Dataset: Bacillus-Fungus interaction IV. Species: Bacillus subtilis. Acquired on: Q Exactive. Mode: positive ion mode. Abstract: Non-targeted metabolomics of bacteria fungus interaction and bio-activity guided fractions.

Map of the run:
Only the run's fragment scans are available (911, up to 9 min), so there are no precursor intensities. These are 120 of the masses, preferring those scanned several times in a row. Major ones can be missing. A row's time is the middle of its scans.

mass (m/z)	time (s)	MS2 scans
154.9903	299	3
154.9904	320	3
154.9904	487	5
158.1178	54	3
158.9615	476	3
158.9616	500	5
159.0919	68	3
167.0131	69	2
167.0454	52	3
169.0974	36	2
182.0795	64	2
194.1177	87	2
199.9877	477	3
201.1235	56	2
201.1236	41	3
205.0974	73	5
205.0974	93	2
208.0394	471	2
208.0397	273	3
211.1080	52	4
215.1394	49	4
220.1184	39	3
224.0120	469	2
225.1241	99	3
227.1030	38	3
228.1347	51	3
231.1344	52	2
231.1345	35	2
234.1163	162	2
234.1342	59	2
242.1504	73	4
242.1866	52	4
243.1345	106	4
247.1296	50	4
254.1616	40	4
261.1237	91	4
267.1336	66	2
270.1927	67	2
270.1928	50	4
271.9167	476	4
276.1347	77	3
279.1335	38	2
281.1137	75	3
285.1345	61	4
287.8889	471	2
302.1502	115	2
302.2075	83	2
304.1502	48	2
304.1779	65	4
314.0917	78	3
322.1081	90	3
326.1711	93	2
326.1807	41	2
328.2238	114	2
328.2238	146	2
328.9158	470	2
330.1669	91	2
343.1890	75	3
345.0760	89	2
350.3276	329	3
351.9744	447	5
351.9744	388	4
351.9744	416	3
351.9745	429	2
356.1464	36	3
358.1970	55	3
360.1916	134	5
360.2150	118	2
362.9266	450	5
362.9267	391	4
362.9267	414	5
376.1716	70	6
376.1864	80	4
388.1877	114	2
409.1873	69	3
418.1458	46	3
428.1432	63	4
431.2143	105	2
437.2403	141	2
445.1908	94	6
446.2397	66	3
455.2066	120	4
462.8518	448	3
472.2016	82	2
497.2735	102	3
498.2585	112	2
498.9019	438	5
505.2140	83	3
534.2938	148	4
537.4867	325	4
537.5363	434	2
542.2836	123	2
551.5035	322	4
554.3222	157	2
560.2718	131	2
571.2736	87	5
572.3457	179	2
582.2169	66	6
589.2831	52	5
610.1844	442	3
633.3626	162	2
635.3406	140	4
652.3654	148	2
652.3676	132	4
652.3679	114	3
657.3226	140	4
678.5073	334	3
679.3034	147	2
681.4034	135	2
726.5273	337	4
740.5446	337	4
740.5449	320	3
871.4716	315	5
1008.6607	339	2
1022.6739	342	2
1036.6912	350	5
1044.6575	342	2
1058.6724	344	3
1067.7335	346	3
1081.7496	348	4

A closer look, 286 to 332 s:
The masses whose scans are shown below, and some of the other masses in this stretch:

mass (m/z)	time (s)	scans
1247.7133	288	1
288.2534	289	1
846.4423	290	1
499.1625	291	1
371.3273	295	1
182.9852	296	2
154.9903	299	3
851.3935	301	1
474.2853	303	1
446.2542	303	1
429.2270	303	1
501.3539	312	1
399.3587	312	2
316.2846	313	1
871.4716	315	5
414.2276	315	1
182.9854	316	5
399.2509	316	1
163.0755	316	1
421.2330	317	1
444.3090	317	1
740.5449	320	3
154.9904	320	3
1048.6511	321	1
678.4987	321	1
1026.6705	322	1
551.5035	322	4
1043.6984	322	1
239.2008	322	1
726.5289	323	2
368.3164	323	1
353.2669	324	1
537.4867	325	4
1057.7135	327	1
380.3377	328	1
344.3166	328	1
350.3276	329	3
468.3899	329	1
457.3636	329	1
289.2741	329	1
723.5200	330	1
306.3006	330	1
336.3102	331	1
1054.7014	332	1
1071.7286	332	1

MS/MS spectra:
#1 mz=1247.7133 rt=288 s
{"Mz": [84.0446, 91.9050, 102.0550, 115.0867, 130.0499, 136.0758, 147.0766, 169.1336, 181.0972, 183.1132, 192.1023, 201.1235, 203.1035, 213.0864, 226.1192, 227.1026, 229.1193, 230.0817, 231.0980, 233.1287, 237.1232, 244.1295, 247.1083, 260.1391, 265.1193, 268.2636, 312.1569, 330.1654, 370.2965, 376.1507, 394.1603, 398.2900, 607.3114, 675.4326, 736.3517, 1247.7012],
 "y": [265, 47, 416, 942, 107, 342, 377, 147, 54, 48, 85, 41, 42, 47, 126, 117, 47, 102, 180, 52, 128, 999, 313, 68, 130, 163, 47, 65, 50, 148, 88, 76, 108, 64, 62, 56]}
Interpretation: Small ions: 147.0766 C5H11N2O3+, 136.0758 C8H10NO+, 115.0867 C5H11N2O+, 102.0550 C4H8NO2+, 84.0446 C4H6NO+. Possible markers: 136.0758 (tyrosine immonium), 84.0446 (glutamate or glutamine fragment). No confident formula. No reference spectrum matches.

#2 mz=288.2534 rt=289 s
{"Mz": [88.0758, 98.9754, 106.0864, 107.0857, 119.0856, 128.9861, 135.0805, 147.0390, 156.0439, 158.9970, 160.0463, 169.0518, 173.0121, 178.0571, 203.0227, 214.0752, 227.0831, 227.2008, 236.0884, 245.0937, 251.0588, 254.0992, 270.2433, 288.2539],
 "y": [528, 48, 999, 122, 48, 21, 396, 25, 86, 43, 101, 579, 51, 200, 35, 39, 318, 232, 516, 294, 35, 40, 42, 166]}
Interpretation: Tentatively Lauryl diethanolamide, CCCCCCCCCCCC(=O)N(CCO)CCO or a related isomer (C16H33NO3, [M+H]+).

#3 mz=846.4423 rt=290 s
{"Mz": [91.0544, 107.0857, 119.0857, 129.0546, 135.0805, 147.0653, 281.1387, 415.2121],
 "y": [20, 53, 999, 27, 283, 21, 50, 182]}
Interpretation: Small ions: 135.0805 C9H11O+, 119.0857 C9H11+, 107.0857 C8H11+. No confident formula. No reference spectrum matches.

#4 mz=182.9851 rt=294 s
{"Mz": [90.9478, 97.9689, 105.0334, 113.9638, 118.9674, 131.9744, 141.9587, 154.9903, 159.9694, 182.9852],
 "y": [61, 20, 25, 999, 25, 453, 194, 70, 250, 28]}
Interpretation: Reads as inorganic or metal-containing ion.

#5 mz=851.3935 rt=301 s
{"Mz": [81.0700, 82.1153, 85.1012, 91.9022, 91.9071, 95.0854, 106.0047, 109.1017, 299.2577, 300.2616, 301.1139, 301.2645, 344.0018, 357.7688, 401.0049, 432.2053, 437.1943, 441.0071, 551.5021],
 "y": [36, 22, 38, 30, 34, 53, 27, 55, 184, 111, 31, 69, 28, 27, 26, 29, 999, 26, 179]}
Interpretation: Small ions: 109.1017 C8H13+, 95.0854 C7H11+. No confident formula. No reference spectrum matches.

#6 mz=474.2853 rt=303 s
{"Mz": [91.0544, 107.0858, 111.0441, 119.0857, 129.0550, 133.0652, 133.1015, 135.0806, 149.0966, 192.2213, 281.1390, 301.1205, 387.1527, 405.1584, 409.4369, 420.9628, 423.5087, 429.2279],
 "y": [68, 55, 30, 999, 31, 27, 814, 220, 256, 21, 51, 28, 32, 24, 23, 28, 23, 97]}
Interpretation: Ion formula probably C27H40NO6+.

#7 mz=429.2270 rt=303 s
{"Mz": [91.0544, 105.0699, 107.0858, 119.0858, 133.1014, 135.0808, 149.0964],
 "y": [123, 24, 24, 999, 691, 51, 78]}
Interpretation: Composition C25H33O6+; not identified further. A better scan would help confirm this.

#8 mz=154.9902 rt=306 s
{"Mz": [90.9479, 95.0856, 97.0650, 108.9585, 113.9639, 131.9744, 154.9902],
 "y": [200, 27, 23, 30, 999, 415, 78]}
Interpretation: Probably not a sample metabolite as such: iron adduct ion, FeC4H7N2O+.

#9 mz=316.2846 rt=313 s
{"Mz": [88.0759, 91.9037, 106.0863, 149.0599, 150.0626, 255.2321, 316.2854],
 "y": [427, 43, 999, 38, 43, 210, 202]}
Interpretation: [M+H]+ of C18H37NO3; probably N,N-bis(2-hydroxyethyl)tetradecanamide, CCCCCCCCCCCCCC(=O)N(CCO)CCO or a near isomer. Likely class: Fatty Acyls.

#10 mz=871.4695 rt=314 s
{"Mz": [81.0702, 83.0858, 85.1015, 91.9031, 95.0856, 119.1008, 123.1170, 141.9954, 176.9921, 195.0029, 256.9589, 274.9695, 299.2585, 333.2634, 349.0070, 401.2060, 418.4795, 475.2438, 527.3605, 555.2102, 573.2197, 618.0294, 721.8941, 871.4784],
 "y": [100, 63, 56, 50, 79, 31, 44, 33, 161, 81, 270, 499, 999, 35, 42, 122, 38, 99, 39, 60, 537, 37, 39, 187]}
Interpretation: Small ions: 95.0856 C7H11+, 85.1015 C6H13+, 83.0858 C6H11+, 81.0702 C6H9+. No confident formula. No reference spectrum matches.

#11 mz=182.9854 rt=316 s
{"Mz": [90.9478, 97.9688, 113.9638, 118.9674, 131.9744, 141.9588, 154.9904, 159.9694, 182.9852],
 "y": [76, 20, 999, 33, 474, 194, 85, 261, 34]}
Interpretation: Reads as inorganic or metal-containing ion.

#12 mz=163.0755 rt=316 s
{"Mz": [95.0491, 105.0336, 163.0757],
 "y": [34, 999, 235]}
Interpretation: Likely formula C10H10O2 ([M+H]+, ion C10H11O2+).
Chance of each structure for C10H10O2 [M+H]+: Allyl benzoate, C=CCOC(=O)c1ccccc1 (0.33) | Benzoylacetone, CC(=O)CC(=O)c1ccccc1 (0.20) | 1-(7-methoxycyclohepta-1,3,4,6-tetraen-1-yl)ethanone, COC1=CC=C=CC=C1C(C)=O (0.12) | none of these (0.35)

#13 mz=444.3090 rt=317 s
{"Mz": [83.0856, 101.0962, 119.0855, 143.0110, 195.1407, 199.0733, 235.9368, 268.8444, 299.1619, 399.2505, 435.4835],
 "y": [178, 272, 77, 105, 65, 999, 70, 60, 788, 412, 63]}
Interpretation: Neutral losses: C2H7N to 399.2505. Likely formula C20H43O7P ([M+NH4]+, ion C20H47NO7P+).
Chance of each structure for C20H43O7P [M+NH4]+: CCCCCCOCCOP(=O)(OCCOCCCC)OCCOCCCC (in silico) (0.10) | none of these (0.90)

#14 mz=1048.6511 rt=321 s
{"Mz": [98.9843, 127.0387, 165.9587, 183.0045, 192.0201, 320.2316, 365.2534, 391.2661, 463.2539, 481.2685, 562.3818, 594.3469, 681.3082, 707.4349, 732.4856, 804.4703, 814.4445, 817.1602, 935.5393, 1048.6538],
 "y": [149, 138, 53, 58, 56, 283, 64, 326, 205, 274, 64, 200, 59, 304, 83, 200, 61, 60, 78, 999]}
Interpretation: Tentatively CC(C)CCCCCCCC(O)CC(=O)NC(CCC(=O)O)C(=O)NC(CC(C)C)C(=O)NC(CC(C)C)C(=O)NC(C(=O)NC(CC(=O)O)C(=O)NC(CC(C)C)C(=O)NC(CC(C)C)C(=O)O)C(C)C or a related isomer (C51H91N7O14, [M+Na]+).

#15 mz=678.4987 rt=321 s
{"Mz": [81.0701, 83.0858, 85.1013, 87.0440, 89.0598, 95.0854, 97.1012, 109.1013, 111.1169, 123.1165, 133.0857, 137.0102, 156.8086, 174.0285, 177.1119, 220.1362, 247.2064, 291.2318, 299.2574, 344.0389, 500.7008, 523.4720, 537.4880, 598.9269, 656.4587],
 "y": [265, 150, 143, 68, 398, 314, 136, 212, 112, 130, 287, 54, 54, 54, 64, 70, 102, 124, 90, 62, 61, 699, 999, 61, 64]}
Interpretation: Ion formula probably C36H71NO8P+. The selected precursor is its M+2 isotope peak.

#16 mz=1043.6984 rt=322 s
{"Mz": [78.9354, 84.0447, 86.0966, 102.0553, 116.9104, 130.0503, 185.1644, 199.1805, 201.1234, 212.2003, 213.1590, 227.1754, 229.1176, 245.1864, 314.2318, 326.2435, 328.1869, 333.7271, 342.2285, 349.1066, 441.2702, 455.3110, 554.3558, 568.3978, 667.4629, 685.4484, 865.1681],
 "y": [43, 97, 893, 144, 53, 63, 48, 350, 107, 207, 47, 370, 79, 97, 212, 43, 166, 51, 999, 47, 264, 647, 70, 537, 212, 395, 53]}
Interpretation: Comes out with scan 14, and together they fit one molecule, C51H91N7O14, as [M+Na]+ there and [M+NH4]+ here. The ion is then C51H95N8O14+.
Chance of each structure for C51H91N7O14 [M+NH4]+: CC(C)CCCCCCCC(O)CC(=O)NC(CCC(=O)O)C(=O)NC(CC(C)C)C(=O)NC(CC(C)C)C(=O)NC(C(=O)NC(CC(=O)O)C(=O)NC(CC(C)C)C(=O)NC(CC(C)C)C(=O)O)C(C)C (0.48) | none of these (0.52)

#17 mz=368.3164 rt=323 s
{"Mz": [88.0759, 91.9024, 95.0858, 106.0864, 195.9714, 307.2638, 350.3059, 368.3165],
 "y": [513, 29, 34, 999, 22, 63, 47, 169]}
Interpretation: Likely the lipid FA 18:2 amide of diethanolamine (C22H41NO3, [M+H]+).

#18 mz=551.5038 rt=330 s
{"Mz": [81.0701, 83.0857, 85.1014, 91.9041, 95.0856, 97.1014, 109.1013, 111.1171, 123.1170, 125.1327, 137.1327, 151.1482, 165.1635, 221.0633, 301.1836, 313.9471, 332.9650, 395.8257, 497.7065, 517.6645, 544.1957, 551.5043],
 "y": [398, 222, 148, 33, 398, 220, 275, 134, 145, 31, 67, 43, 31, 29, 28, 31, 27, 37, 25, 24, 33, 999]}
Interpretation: Ion formula probably C35H67O4+.

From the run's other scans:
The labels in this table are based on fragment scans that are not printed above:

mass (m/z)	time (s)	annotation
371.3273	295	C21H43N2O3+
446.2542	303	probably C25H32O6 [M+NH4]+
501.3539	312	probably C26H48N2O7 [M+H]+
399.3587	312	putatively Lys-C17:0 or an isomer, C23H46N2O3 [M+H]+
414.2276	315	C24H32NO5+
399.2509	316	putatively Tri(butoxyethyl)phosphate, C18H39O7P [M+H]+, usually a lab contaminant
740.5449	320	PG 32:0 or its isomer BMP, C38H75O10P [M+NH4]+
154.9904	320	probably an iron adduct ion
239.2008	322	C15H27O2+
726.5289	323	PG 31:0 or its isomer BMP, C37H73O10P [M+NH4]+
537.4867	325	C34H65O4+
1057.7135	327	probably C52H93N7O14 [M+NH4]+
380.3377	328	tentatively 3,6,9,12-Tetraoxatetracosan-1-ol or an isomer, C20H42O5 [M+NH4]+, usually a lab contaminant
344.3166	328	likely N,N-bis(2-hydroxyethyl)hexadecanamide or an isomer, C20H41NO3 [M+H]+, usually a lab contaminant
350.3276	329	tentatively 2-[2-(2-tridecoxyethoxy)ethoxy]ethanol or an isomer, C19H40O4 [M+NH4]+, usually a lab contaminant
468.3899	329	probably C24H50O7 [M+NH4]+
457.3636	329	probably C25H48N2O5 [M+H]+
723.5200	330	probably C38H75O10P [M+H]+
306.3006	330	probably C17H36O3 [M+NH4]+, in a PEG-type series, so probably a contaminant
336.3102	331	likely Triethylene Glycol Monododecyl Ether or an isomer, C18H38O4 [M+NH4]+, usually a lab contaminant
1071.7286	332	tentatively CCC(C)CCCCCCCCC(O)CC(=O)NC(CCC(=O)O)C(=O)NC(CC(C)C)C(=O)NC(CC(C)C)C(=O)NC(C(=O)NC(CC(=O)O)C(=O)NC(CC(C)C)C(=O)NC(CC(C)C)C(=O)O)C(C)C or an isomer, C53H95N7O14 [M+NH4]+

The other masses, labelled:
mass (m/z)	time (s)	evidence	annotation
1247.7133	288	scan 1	unknown
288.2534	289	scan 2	tentatively Lauryl diethanolamide or an isomer, C16H33NO3 [M+H]+, usually a lab contaminant
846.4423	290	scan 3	unknown
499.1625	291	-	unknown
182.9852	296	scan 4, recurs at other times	probably an inorganic or metal-containing ion (perhaps background, or a peak's tail)
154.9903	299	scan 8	probably an iron adduct ion
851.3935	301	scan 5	unknown
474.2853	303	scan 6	tentatively C27H40NO6+
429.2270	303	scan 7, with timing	probably [M+H]+ of the molecule that gives 446.2542 (C25H32O6)
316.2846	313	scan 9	likely N,N-bis(2-hydroxyethyl)tetradecanamide or an isomer, C18H37NO3 [M+H]+, usually a lab contaminant
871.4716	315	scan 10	unknown
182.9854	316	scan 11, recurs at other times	probably an inorganic or metal-containing ion (perhaps background, or a peak's tail)
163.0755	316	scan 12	probably C10H10O2 [M+H]+
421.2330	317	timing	probably [M+Na]+ of the molecule that gives 399.2509 (putatively Tri(butoxyethyl)phosphate), usually a lab contaminant
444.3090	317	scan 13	probably C20H43O7P [M+NH4]+
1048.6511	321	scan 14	tentatively CC(C)CCCCCCCC(O)CC(=O)NC(CCC(=O)O)C(=O)NC(CC(C)C)C(=O)NC(CC(C)C)C(=O)NC(C(=O)NC(CC(=O)O)C(=O)NC(CC(C)C)C(=O)NC(CC(C)C)C(=O)O)C(C)C or an isomer, C51H91N7O14 [M+Na]+
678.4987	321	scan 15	perhaps an isotope peak of C36H71NO8P+
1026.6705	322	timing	probably [M+H]+ of the molecule that gives 1048.6511 (C51H91N7O14)
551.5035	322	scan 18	tentatively C35H67O4+
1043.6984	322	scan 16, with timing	probably [M+NH4]+ of the molecule that gives 1048.6511 (C51H91N7O14)
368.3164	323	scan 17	likely FA 18:2 amide of diethanolamine, C22H41NO3 [M+H]+, usually a lab contaminant
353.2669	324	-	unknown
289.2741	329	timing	probably [M+H]+ of the molecule that gives 306.3006 (C17H36O3), in a PEG-type series, so probably a contaminant
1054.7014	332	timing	probably [M+H]+ of the molecule that gives 1071.7286 (C53H95N7O14)

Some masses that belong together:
- At 303 s, 2 masses probably come from one molecule, C25H32O6: 446.2542 [M+NH4]+ and 429.2270 [M+H]+.
- At 316 s, 2 masses probably come from one molecule, putatively Tri(butoxyethyl)phosphate (C18H39O7P), usually a lab contaminant: 399.2509 [M+H]+ and 421.2330 [M+Na]+.
- At 321 s, 3 masses probably come from one molecule, tentatively CC(C)CCCCCCCC(O)CC(=O)NC(CCC(=O)O)C(=O)NC(CC(C)C)C(=O)NC(CC(C)C)C(=O)NC(C(=O)NC(CC(=O)O)C(=O)NC(CC(C)C)C(=O)NC(CC(C)C)C(=O)O)C(C)C or an isomer (C51H91N7O14): 1048.6511 [M+Na]+, 1026.6705 [M+H]+ and 1043.6984 [M+NH4]+.
- At 330 s, 2 masses probably come from one molecule, C17H36O3, in a PEG-type series, so probably a contaminant: 306.3006 [M+NH4]+ and 289.2741 [M+H]+.
- At 332 s, 2 masses probably come from one molecule, tentatively CCC(C)CCCCCCCCC(O)CC(=O)NC(CCC(=O)O)C(=O)NC(CC(C)C)C(=O)NC(CC(C)C)C(=O)NC(C(=O)NC(CC(=O)O)C(=O)NC(CC(C)C)C(=O)NC(CC(C)C)C(=O)O)C(C)C or an isomer (C53H95N7O14): 1071.7286 [M+NH4]+ and 1054.7014 [M+H]+.